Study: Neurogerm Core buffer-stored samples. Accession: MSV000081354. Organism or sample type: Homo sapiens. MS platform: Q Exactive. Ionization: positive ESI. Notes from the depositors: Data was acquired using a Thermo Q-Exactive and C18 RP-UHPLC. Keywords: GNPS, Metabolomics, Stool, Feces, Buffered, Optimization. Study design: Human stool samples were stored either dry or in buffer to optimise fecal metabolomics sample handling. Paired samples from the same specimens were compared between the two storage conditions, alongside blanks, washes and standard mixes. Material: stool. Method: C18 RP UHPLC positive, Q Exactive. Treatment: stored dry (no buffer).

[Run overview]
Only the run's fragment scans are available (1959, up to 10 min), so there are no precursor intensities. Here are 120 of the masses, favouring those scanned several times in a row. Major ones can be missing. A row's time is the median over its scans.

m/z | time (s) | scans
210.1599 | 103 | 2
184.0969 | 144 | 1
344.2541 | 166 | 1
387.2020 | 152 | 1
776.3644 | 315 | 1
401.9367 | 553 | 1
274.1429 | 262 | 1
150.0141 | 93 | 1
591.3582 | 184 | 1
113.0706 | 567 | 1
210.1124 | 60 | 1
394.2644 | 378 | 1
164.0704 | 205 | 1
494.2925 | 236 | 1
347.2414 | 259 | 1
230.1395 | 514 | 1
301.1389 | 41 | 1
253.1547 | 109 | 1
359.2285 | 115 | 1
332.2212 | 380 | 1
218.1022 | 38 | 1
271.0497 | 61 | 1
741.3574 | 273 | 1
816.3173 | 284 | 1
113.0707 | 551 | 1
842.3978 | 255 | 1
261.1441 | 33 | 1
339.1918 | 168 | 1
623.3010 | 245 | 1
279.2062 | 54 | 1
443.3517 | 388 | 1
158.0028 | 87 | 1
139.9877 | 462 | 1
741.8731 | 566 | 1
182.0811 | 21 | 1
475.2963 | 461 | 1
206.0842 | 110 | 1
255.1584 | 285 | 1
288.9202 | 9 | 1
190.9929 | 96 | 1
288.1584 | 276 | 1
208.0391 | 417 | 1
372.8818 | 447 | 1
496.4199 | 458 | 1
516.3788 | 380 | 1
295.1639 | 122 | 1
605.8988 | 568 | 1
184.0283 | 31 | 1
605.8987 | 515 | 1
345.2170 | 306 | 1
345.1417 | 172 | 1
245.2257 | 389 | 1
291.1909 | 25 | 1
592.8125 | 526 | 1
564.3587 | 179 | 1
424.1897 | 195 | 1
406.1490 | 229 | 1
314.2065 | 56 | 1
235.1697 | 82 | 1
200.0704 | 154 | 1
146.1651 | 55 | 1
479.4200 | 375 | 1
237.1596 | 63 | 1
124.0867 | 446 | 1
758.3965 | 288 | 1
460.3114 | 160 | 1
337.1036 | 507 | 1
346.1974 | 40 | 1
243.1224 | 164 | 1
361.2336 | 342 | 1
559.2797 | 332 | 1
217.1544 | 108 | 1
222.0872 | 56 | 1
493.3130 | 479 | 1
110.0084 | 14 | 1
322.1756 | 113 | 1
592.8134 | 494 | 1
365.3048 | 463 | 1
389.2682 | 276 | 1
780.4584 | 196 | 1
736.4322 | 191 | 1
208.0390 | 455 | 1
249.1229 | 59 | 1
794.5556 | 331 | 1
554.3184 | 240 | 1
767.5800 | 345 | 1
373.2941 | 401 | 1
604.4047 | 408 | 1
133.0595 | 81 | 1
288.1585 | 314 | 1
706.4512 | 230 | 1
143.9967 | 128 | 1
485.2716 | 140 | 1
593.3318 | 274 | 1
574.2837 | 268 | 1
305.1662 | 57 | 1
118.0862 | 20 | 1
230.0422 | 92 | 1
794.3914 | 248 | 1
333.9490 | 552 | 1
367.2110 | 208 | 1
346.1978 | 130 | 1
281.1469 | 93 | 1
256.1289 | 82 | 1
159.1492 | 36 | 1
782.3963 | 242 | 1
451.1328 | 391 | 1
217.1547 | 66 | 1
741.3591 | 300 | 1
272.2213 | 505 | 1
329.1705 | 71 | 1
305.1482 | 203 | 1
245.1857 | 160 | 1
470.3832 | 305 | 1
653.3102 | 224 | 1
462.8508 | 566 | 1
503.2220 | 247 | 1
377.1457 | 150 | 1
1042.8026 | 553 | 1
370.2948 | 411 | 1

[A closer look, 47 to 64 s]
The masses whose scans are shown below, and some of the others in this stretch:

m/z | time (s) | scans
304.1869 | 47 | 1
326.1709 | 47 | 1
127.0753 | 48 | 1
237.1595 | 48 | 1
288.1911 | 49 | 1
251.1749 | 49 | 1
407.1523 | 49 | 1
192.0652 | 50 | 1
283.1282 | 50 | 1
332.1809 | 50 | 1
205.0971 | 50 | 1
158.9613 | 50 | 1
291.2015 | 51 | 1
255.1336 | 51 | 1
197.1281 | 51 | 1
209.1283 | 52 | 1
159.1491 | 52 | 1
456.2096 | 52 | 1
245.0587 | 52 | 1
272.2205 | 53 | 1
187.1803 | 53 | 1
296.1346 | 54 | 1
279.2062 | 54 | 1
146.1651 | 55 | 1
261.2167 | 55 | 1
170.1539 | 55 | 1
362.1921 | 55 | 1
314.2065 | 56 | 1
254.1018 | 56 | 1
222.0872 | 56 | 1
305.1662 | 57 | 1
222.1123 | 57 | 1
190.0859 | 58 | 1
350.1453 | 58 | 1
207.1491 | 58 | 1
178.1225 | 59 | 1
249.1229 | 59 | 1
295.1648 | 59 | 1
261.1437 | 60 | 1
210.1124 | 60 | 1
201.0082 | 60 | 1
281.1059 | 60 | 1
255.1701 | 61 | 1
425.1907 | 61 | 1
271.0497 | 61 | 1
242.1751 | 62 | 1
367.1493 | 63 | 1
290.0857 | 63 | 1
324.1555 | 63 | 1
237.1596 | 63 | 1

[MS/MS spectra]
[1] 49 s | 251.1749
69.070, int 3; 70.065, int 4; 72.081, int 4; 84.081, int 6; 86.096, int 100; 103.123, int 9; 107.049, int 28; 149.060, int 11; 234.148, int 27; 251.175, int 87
Ion C14H23N2O2+, likely [M+H]+ of C14H22N2O2; structure open.
Possible structures for C14H22N2O2 [M+H]+ (probability): NCCCCCNC(=O)CCc1ccc(O)cc1 (in silico): 22%; not listed: 78%
Fragment ions: 251.175: precursor; 234.148: C14H20NO2+ (loss of NH3); 149.060: C9H9O2+; 107.049: C7H7O+; 103.123: C5H15N2+; 86.096: C5H12N+; 84.081: C5H10N+; 72.081: C4H10N+

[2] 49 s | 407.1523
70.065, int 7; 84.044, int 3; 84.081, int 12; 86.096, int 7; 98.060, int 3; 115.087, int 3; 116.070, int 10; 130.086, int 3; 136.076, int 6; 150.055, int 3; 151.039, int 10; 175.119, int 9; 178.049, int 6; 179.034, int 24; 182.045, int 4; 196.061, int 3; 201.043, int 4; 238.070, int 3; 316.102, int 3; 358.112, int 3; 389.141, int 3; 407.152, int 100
Losses from the precursor: H2O to 389.141. Small ions: 136.076 C8H10NO+, 130.086 C6H12NO2+, 116.070 C5H10NO2+, 115.087 C5H11N2O+, 86.096 C5H12N+, 84.081 C5H10N+, 84.044 C4H6NO+, 70.065 C4H8N+. Possible markers: 136.076 (tyrosine immonium), 86.096 (leucine or isoleucine immonium), 84.081 (lysine or pipecolate immonium).

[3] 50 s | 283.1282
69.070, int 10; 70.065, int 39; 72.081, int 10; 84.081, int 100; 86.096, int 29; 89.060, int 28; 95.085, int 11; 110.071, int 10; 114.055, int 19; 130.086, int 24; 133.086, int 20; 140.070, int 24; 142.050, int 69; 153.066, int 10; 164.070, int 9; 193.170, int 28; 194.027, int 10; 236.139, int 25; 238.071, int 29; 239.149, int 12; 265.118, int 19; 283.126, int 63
Ion C13H19N2O5+, likely [M+H]+ of C13H18N2O5; structure open.
Fragment ions: 283.126: precursor; 265.118: C13H17N2O4+ (loss of H2O); 238.071: C11H12NO5+ (loss of C2H7N); 164.070: C9H10NO2+; 153.066: C7H9N2O2+; 142.050: C6H8NO3+; 140.070: C7H10NO2+; 133.086: C6H13O3+; 130.086: C6H12NO2+; 114.055: C5H8NO2+; 95.085: C7H11+; 89.060: C4H9O2+; 86.096: C5H12N+; 84.081: C5H10N+; 72.081: C4H10N+; 70.065: C4H8N+; 69.070: C5H9+

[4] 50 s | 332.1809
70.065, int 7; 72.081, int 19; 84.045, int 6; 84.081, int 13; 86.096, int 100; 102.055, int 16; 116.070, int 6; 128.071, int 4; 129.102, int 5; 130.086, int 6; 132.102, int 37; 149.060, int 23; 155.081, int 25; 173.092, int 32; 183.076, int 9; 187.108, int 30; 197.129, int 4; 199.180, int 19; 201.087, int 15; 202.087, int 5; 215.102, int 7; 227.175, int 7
Ion C14H26N3O6+, likely [M+H]+ of C14H25N3O6; structure open.
Fragment ions: 227.175: C12H23N2O2+; 215.102: C9H15N2O4+; 202.087: C12H12NO2+; 201.087: C8H13N2O4+; 199.180: C11H23N2O+; 197.129: C10H17N2O2+; 187.108: C8H15N2O3+; 183.076: C8H11N2O3+; 173.092: C7H13N2O3+; 155.081: C7H11N2O2+; 149.060: C9H9O2+; 132.102: C6H14NO2+; 130.086: C6H12NO2+; 129.102: C6H13N2O+; 128.071: C6H10NO2+; 116.070: C5H10NO2+; 102.055: C4H8NO2+; 86.096: C5H12N+; 84.081: C5H10N+; 84.045: C4H6NO+; 72.081: C4H10N+; 70.065: C4H8N+

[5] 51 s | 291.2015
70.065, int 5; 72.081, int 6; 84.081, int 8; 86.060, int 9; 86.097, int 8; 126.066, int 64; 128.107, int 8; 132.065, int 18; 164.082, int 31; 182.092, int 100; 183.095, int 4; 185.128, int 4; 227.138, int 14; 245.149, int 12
Small ions: 132.065 C5H10NO3+, 128.107 C7H14NO+, 86.097 C5H12N+, 86.060 C4H8NO+, 84.081 C5H10N+, 72.081 C4H10N+, 70.065 C4H8N+.

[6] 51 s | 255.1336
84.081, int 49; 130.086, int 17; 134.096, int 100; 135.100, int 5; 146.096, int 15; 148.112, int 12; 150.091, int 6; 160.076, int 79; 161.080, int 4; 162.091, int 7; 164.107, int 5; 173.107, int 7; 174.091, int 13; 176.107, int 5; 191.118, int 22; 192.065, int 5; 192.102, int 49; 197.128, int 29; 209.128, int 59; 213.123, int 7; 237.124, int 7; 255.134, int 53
The ion is C12H19N2O4+.
Fragment ions: 255.134: precursor; 237.124: C12H17N2O3+ (loss of H2O); 213.123: C10H17N2O3+ (loss of C2H2O); 209.128: C11H17N2O2+ (loss of CH2O2); 197.128: C10H17N2O2+ (loss of C2H2O2); 192.102: C11H14NO2+ (loss of CH5NO2); 192.065: C10H10NO3+; 191.118: C11H15N2O+ (loss of CH2O2 + H2O); 176.107: C11H14NO+ (loss of CH5NO3); 174.091: C11H12NO+; 173.107: C11H13N2+; 164.107: C10H14NO+ (loss of C2H5NO3); 162.091: C10H12NO+ (loss of C2H7NO3); 160.076: C10H10NO+; 150.091: C9H12NO+; 148.112: C10H14N+; 146.096: C10H12N+; 134.096: C9H12N+; 130.086: C6H12NO2+; 84.081: C5H10N+

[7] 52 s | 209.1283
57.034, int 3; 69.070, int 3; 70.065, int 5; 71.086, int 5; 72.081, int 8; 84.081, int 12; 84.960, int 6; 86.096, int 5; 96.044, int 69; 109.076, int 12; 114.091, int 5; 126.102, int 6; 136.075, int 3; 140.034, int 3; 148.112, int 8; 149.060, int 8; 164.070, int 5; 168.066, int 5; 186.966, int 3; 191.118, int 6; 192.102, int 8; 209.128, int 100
The ion is C11H17N2O2+.
Fragment ions: 209.128: precursor; 192.102: C11H14NO2+ (loss of NH3); 191.118: C11H15N2O+ (loss of H2O); 164.070: C9H10NO2+ (loss of C2H7N); 149.060: C9H9O2+ (loss of C2H8N2); 148.112: C10H14N+ (loss of CH3NO2); 136.075: C8H10NO+ (loss of C3H7NO); 114.091: C6H12NO+ (loss of C5H5NO); 109.076: C6H9N2+; 96.044: C5H6NO+; 86.096: C5H12N+; 84.081: C5H10N+; 72.081: C4H10N+; 71.086: C5H11+; 70.065: C4H8N+

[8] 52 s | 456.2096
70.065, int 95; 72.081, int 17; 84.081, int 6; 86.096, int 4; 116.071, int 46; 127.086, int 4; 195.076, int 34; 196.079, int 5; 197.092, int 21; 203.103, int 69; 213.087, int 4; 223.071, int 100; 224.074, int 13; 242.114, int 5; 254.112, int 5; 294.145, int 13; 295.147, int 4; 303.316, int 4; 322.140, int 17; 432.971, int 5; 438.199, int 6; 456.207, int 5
Small ions: 116.071 C5H10NO2+, 84.081 C5H10N+, 72.081 C4H10N+, 70.065 C4H8N+. Possible markers: 70.065 (proline immonium).

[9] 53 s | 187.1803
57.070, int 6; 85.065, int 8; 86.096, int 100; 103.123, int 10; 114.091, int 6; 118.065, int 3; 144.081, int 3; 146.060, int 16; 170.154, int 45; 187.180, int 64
Ion C10H23N2O+, likely [M+H]+ of C10H22N2O; structure open.
Possible structures for C10H22N2O [M+H]+ (probability): C5:0 Cadaverine, CCCCC(=O)NCCCCCN (in silico): 8%; N-(5-aminopentyl)-3-methylbutanamide, CC(C)CC(=O)NCCCCCN (in silico): 4%; not listed: 88%
Fragment ions: 187.180: precursor; 170.154: C10H20NO+ (loss of NH3); 114.091: C6H12NO+ (loss of C4H11N); 103.123: C5H15N2+ (loss of C5H8O); 86.096: C5H12N+; 85.065: C5H9O+; 57.070: C4H9+

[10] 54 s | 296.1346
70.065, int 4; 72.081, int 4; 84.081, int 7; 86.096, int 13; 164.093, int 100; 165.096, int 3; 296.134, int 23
[M+H]+ of C12H17N5O4; a weak lead is N6,N6-Dimethyladenosine, CN(C)c1ncnc2c1ncn2C1OC(CO)C(O)C1O or something close to it. Likely class: Purine nucleosides.
Fragment ions: 296.134: precursor; 164.093: C7H10N5+; 86.096: C5H12N+; 84.081: C5H10N+

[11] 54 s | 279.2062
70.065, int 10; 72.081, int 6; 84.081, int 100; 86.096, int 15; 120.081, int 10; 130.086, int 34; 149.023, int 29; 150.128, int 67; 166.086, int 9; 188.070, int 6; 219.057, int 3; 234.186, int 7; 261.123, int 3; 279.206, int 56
The ion is C16H27N2O2+.
Fragment ions: 279.206: precursor; 234.186: C15H24NO+ (loss of CH3NO); 166.086: C9H12NO2+; 150.128: C10H16N+; 130.086: C6H12NO2+; 120.081: C8H10N+; 86.096: C5H12N+; 84.081: C5H10N+; 72.081: C4H10N+; 70.065: C4H8N+

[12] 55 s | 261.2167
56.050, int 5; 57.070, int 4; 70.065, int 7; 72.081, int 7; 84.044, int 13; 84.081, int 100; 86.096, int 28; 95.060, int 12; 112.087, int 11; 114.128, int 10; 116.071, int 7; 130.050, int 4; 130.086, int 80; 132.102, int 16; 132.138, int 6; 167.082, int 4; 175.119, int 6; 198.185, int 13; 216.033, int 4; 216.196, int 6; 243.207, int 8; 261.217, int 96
The ion is C13H29N2O3+. Likely class: Carboxylic acids and derivatives.
Fragment ions: 261.217: precursor; 243.207: C13H27N2O2+ (loss of H2O); 216.196: C12H26NO2+ (loss of CH3NO); 198.185: C12H24NO+ (loss of CH5NO2); 132.138: C7H18NO+; 132.102: C6H14NO2+; 130.086: C6H12NO2+; 130.050: C5H8NO3+; 116.071: C5H10NO2+; 114.128: C7H16N+; 95.060: C5H7N2+; 86.096: C5H12N+; 84.081: C5H10N+; 84.044: C4H6NO+; 72.081: C4H10N+; 70.065: C4H8N+; 57.070: C4H9+; 56.050: C3H6N+

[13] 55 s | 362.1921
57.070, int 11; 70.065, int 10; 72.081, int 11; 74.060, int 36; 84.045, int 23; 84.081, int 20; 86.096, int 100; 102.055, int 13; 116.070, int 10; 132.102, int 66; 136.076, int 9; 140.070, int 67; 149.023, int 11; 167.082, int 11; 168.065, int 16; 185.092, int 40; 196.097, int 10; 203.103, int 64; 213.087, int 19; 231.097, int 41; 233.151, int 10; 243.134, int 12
Ion C15H28N3O7+, likely [M+H]+ of C15H27N3O7; structure open.
Fragment ions: 243.134: C11H19N2O4+; 231.097: C9H15N2O5+; 213.087: C9H13N2O4+; 203.103: C8H15N2O4+; 196.097: C10H14NO3+; 185.092: C8H13N2O3+; 168.065: C8H10NO3+; 167.082: C8H11N2O2+; 149.023: C8H5O3+; 140.070: C7H10NO2+; 136.076: C8H10NO+; 132.102: C6H14NO2+; 116.070: C5H10NO2+; 102.055: C4H8NO2+; 86.096: C5H12N+; 84.081: C5H10N+; 84.045: C4H6NO+; 74.060: C3H8NO+; 72.081: C4H10N+; 70.065: C4H8N+; 57.070: C4H9+

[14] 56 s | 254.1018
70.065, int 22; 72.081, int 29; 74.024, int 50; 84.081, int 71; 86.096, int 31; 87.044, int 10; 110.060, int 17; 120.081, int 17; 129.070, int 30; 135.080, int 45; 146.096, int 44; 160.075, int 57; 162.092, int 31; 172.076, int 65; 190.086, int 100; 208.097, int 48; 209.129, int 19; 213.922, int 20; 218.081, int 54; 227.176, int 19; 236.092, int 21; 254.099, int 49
Ion C12H16NO5+, likely [M+H]+ of C12H15NO5; structure open.
Possible structures for C12H15NO5 [M+H]+ (probability): 4-amino-2-benzyl-2-hydroxypentanedioic acid, NC(CC(O)(Cc1ccccc1)C(=O)O)C(=O)O: 18%; not listed: 82%
Fragment ions: 236.092: C12H14NO4+ (loss of H2O); 218.081: C12H12NO3+ (loss of 2 H2O); 208.097: C11H14NO3+ (loss of CH2O2); 190.086: C11H12NO2+ (loss of CH2O2 + H2O); 172.076: C11H10NO+; 162.092: C10H12NO+ (loss of C2H4O4); 160.075: C10H10NO+ (loss of C2H6O4); 146.096: C10H12N+; 135.080: C9H11O+; 129.070: C10H9+; 120.081: C8H10N+; 110.060: C6H8NO+; 87.044: C4H7O2+; 86.096: C5H12N+; 84.081: C5H10N+; 74.024: C2H4NO2+; 72.081: C4H10N+; 70.065: C4H8N+

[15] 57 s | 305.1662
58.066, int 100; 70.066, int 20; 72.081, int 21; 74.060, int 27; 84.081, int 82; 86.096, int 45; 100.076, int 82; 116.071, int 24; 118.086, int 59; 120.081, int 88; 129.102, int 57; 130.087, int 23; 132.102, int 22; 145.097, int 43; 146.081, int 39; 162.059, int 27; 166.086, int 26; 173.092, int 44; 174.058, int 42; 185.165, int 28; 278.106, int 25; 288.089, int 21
Small ions: 132.102 C6H14NO2+, 130.087 C6H12NO2+, 120.081 C8H10N+, 116.071 C5H10NO2+, 100.076 C5H10NO+, 86.096 C5H12N+, 84.081 C5H10N+, 74.060 C3H8NO+, 72.081 C4H10N+, 70.066 C4H8N+, 58.066 C3H8N+. Possible markers: 120.081 (phenylalanine immonium), 86.096 (leucine or isoleucine immonium), 84.081 (lysine or pipecolate immonium).

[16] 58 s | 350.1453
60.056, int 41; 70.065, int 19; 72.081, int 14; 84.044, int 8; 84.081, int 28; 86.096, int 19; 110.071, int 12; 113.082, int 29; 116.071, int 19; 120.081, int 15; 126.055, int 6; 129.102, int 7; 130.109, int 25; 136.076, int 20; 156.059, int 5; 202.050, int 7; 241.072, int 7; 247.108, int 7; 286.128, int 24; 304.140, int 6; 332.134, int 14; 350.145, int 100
Ion C15H20N5O5+, likely [M+H]+ of C15H19N5O5; structure open.
Fragment ions: 350.145: precursor; 332.134: C15H18N5O4+ (loss of H2O); 304.140: C14H18N5O3+ (loss of CH2O2); 286.128: C11H18N4O5+•; 247.108: C13H15N2O3+; 241.072: C12H9N4O2+; 202.050: C11H8NO3+; 136.076: C8H10NO+; 129.102: C6H13N2O+; 126.055: C6H8NO2+; 120.081: C8H10N+; 116.071: C5H10NO2+; 113.082: C4H9N4+; 110.071: C5H8N3+; 86.096: C5H12N+; 84.081: C5H10N+; 84.044: C4H6NO+; 72.081: C4H10N+; 70.065: C4H8N+

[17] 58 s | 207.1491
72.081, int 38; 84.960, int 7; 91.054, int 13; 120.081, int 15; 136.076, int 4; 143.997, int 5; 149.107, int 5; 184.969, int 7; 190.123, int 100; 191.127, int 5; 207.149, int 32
Ion C12H19N2O+, likely [M+H]+ of C12H18N2O; structure open. Likely class: Benzene and substituted derivatives.
Possible structures for C12H18N2O [M+H]+ (probability): N-(4-aminobutyl)-2-phenylacetamide, NCCCCNC(=O)Cc1ccccc1 (in silico): 22%; not listed: 78%
Fragment ions: 207.149: precursor; 190.123: C12H16NO+ (loss of NH3); 149.107: C9H13N2+ (loss of C3H6O); 120.081: C8H10N+ (loss of C4H9NO); 91.054: C7H7+; 72.081: C4H10N+

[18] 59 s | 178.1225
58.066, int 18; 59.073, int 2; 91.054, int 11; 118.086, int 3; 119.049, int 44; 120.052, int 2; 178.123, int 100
The ion is C11H16NO+. Likely class: Benzene and substituted derivatives.
Possible structures for C11H16NO [M]+ (probability): (3-formylphenyl)methyl-trimethylazanium, C[N+](C)(C)Cc1cccc(C=O)c1: 18%; (2-formylphenyl)methyl-trimethylazanium, C[N+](C)(C)Cc1ccccc1C=O: 18%; trimethyl(phenacyl)azanium, C[N+](C)(C)CC(=O)c1ccccc1: 16%; (4-formylphenyl)methyl-trimethylazanium, C[N+](C)(C)Cc1ccc(C=O)cc1: 4%; not listed: 44%
Fragment ions: 178.123: precursor; 119.049: C8H7O+ (loss of C3H9N); 91.054: C7H7+ (loss of C4H9NO); 58.066: C3H8N+

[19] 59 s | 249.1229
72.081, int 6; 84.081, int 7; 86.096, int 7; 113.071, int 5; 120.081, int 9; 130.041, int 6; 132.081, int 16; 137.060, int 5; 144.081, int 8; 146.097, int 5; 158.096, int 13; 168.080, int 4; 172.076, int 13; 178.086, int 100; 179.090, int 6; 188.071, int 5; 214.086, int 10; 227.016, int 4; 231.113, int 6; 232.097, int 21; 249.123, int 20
The ion is C13H17N2O3+.
Fragment ions: 249.123: precursor; 232.097: C13H14NO3+ (loss of NH3); 231.113: C13H15N2O2+ (loss of H2O); 214.086: C13H12NO2+ (loss of H2O + NH3); 188.071: C11H10NO2+ (loss of C2H7NO); 178.086: C10H12NO2+ (loss of C3H5NO); 172.076: C11H10NO+ (loss of C2H7NO2); 168.080: C12H10N+; 158.096: C11H12N+ (loss of C2H5NO3); 146.097: C10H12N+; 144.081: C10H10N+; 137.060: C8H9O2+; 132.081: C9H10N+; 120.081: C8H10N+; 113.071: C5H9N2O+; 86.096: C5H12N+; 84.081: C5H10N+; 72.081: C4H10N+

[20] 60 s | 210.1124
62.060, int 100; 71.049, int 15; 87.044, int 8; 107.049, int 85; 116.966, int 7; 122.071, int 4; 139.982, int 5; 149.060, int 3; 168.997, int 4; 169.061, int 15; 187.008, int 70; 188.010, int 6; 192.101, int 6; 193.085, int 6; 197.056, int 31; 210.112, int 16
Ion C11H16NO3+, likely [M+H]+ of C11H15NO3; structure open.
Possible structures for C11H15NO3 [M+H]+ (probability): N-(2-hydroxyethyl)-3-(4-hydroxyphenyl)propanamide, O=C(CCc1ccc(O)cc1)NCCO: 28%; NCCOC(=O)CCc1ccc(O)cc1 (in silico): 11%; not listed: 61%
Fragment ions: 210.112: precursor; 193.085: C11H13O3+ (loss of NH3); 192.101: C11H14NO2+ (loss of H2O); 107.049: C7H7O+; 87.044: C4H7O2+; 71.049: C4H7O+; 62.060: C2H8NO+

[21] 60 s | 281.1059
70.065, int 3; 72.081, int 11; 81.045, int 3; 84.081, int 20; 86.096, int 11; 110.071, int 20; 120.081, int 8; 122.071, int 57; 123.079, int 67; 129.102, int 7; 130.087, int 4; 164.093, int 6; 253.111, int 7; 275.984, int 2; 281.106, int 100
Ranked ion formulas (unconfirmed): C12H17N4O2S+, score 0.70. Top candidate: [M+H]+ of C12H16N4O2S. Under C12H17N4O2S+: fragments: 253.111 C11H17N4OS+, 130.087 C6H12NO2+, 129.102 C6H13N2O+, 122.071 C6H8N3+, 120.081 C8H10N+, 110.071 C5H8N3+, 86.096 C5H12N+, 84.081 C5H10N+, 81.045 C4H5N2+, 72.081 C4H10N+. Losses from the precursor: CO to 253.111.

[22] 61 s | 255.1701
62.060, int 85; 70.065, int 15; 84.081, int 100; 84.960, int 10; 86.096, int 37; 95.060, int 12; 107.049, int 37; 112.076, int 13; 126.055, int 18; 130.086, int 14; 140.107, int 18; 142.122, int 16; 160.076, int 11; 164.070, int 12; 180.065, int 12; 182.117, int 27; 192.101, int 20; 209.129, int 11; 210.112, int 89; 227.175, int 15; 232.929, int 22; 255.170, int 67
Best ion formula, uncertain: C13H23N2O3+.
Fragment ions: 255.170: precursor; 227.175: C12H23N2O2+ (loss of CO); 210.112: C11H16NO3+ (loss of C2H7N); 209.129: C11H17N2O2+ (loss of C2H6O); 192.101: C11H14NO2+; 182.117: C10H16NO2+ (loss of C3H7NO); 160.076: C10H10NO+; 142.122: C8H16NO+; 140.107: C8H14NO+; 130.086: C6H12NO2+; 126.055: C6H8NO2+; 112.076: C6H10NO+; 107.049: C7H7O+; 95.060: C5H7N2+; 86.096: C5H12N+; 84.081: C5H10N+; 70.065: C4H8N+; 62.060: C2H8NO+

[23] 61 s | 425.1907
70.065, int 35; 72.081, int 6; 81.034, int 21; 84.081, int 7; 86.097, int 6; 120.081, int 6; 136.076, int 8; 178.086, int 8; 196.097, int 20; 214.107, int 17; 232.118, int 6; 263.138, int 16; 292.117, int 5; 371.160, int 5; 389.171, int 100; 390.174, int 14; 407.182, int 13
Ion C20H29N2O8+, likely [M+H]+ of C20H28N2O8; structure open. Likely class: Carboxylic acids and derivatives.
Possible structures for C20H28N2O8 [M+H]+ (probability): O=C(O)C(Cc1ccccc1)NC(=O)C1CCCN1CC(=O)C(O)C(O)C(O)CO (in silico): 10%; O=C(O)C(Cc1ccccc1)NC(=O)C1CCCN1CC1(O)OC(CO)C(O)C1O (in silico): 9%; not listed: 81%
Fragment ions: 407.182: C20H27N2O7+ (loss of H2O); 389.171: C20H25N2O6+ (loss of 2 H2O); 371.160: C20H23N2O5+ (loss of 3 H2O); 292.117: C15H18NO5+; 263.138: C14H19N2O3+; 232.118: C10H18NO5+; 214.107: C10H16NO4+; 196.097: C10H14NO3+; 178.086: C10H12NO2+; 136.076: C8H10NO+; 120.081: C8H10N+; 86.097: C5H12N+; 84.081: C5H10N+; 81.034: C5H5O+; 72.081: C4H10N+; 70.065: C4H8N+

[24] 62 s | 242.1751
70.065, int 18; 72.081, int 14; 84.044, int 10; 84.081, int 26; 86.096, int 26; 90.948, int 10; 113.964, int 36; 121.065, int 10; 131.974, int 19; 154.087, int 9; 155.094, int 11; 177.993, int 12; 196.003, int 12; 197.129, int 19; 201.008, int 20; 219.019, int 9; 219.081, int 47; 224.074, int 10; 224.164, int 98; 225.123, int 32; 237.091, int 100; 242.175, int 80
Best ion formula, uncertain: C13H24NO3+. Some main peaks are unassigned, so the spectrum may be mixed.

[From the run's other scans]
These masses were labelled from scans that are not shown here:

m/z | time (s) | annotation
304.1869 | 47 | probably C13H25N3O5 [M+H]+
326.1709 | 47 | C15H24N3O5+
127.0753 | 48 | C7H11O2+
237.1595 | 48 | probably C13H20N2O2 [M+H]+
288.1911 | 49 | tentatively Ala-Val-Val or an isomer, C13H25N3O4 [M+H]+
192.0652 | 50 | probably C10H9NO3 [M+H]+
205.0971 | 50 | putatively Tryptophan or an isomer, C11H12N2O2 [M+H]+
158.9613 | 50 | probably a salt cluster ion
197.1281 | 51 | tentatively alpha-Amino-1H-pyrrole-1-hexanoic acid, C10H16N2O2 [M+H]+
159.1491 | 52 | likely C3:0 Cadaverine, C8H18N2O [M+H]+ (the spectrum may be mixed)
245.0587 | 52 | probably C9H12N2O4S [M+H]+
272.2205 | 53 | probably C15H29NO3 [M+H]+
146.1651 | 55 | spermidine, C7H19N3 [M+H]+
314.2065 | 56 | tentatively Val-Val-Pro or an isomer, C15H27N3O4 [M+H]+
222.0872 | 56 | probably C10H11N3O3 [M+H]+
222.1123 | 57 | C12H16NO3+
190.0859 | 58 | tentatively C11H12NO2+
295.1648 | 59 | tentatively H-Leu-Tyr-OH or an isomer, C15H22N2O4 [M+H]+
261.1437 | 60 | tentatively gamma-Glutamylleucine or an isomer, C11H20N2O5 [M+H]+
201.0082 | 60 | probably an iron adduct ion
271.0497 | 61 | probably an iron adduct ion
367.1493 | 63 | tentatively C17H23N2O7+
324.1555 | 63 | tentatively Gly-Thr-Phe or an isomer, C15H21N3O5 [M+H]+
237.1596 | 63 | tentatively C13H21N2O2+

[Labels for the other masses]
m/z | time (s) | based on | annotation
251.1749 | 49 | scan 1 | probably C14H22N2O2 [M+H]+
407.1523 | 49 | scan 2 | unknown
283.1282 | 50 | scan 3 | probably C13H18N2O5 [M+H]+
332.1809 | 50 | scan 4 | probably C14H25N3O6 [M+H]+
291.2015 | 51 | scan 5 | unknown
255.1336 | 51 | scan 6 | C12H19N2O4+
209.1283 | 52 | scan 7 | C11H17N2O2+
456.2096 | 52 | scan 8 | unknown
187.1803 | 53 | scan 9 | probably C10H22N2O [M+H]+
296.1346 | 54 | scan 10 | tentatively N6,N6-Dimethyladenosine or an isomer, C12H17N5O4 [M+H]+
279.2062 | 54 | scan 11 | C16H27N2O2+
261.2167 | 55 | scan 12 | C13H29N2O3+
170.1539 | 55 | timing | probably [M+H-NH3]+ of the molecule that gives 187.1803 (C10H22N2O)
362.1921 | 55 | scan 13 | probably C15H27N3O7 [M+H]+
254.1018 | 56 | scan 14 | probably C12H15NO5 [M+H]+
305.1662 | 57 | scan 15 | unknown
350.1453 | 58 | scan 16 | probably C15H19N5O5 [M+H]+
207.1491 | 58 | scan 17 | probably C12H18N2O [M+H]+
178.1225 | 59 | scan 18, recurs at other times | C11H16NO+ (perhaps background, or a peak's tail)
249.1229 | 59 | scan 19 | C13H17N2O3+
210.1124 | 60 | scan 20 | probably C11H15NO3 [M+H]+
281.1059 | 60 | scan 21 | unknown
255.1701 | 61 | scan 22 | tentatively C13H23N2O3+
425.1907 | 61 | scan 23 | probably C20H28N2O8 [M+H]+
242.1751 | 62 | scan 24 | tentatively C13H24NO3+ (the spectrum may be mixed)
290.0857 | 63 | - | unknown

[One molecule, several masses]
- At 53 s, 2 masses probably come from one molecule, C10H22N2O: 187.1803 [M+H]+ and 170.1539 [M+H-NH3]+.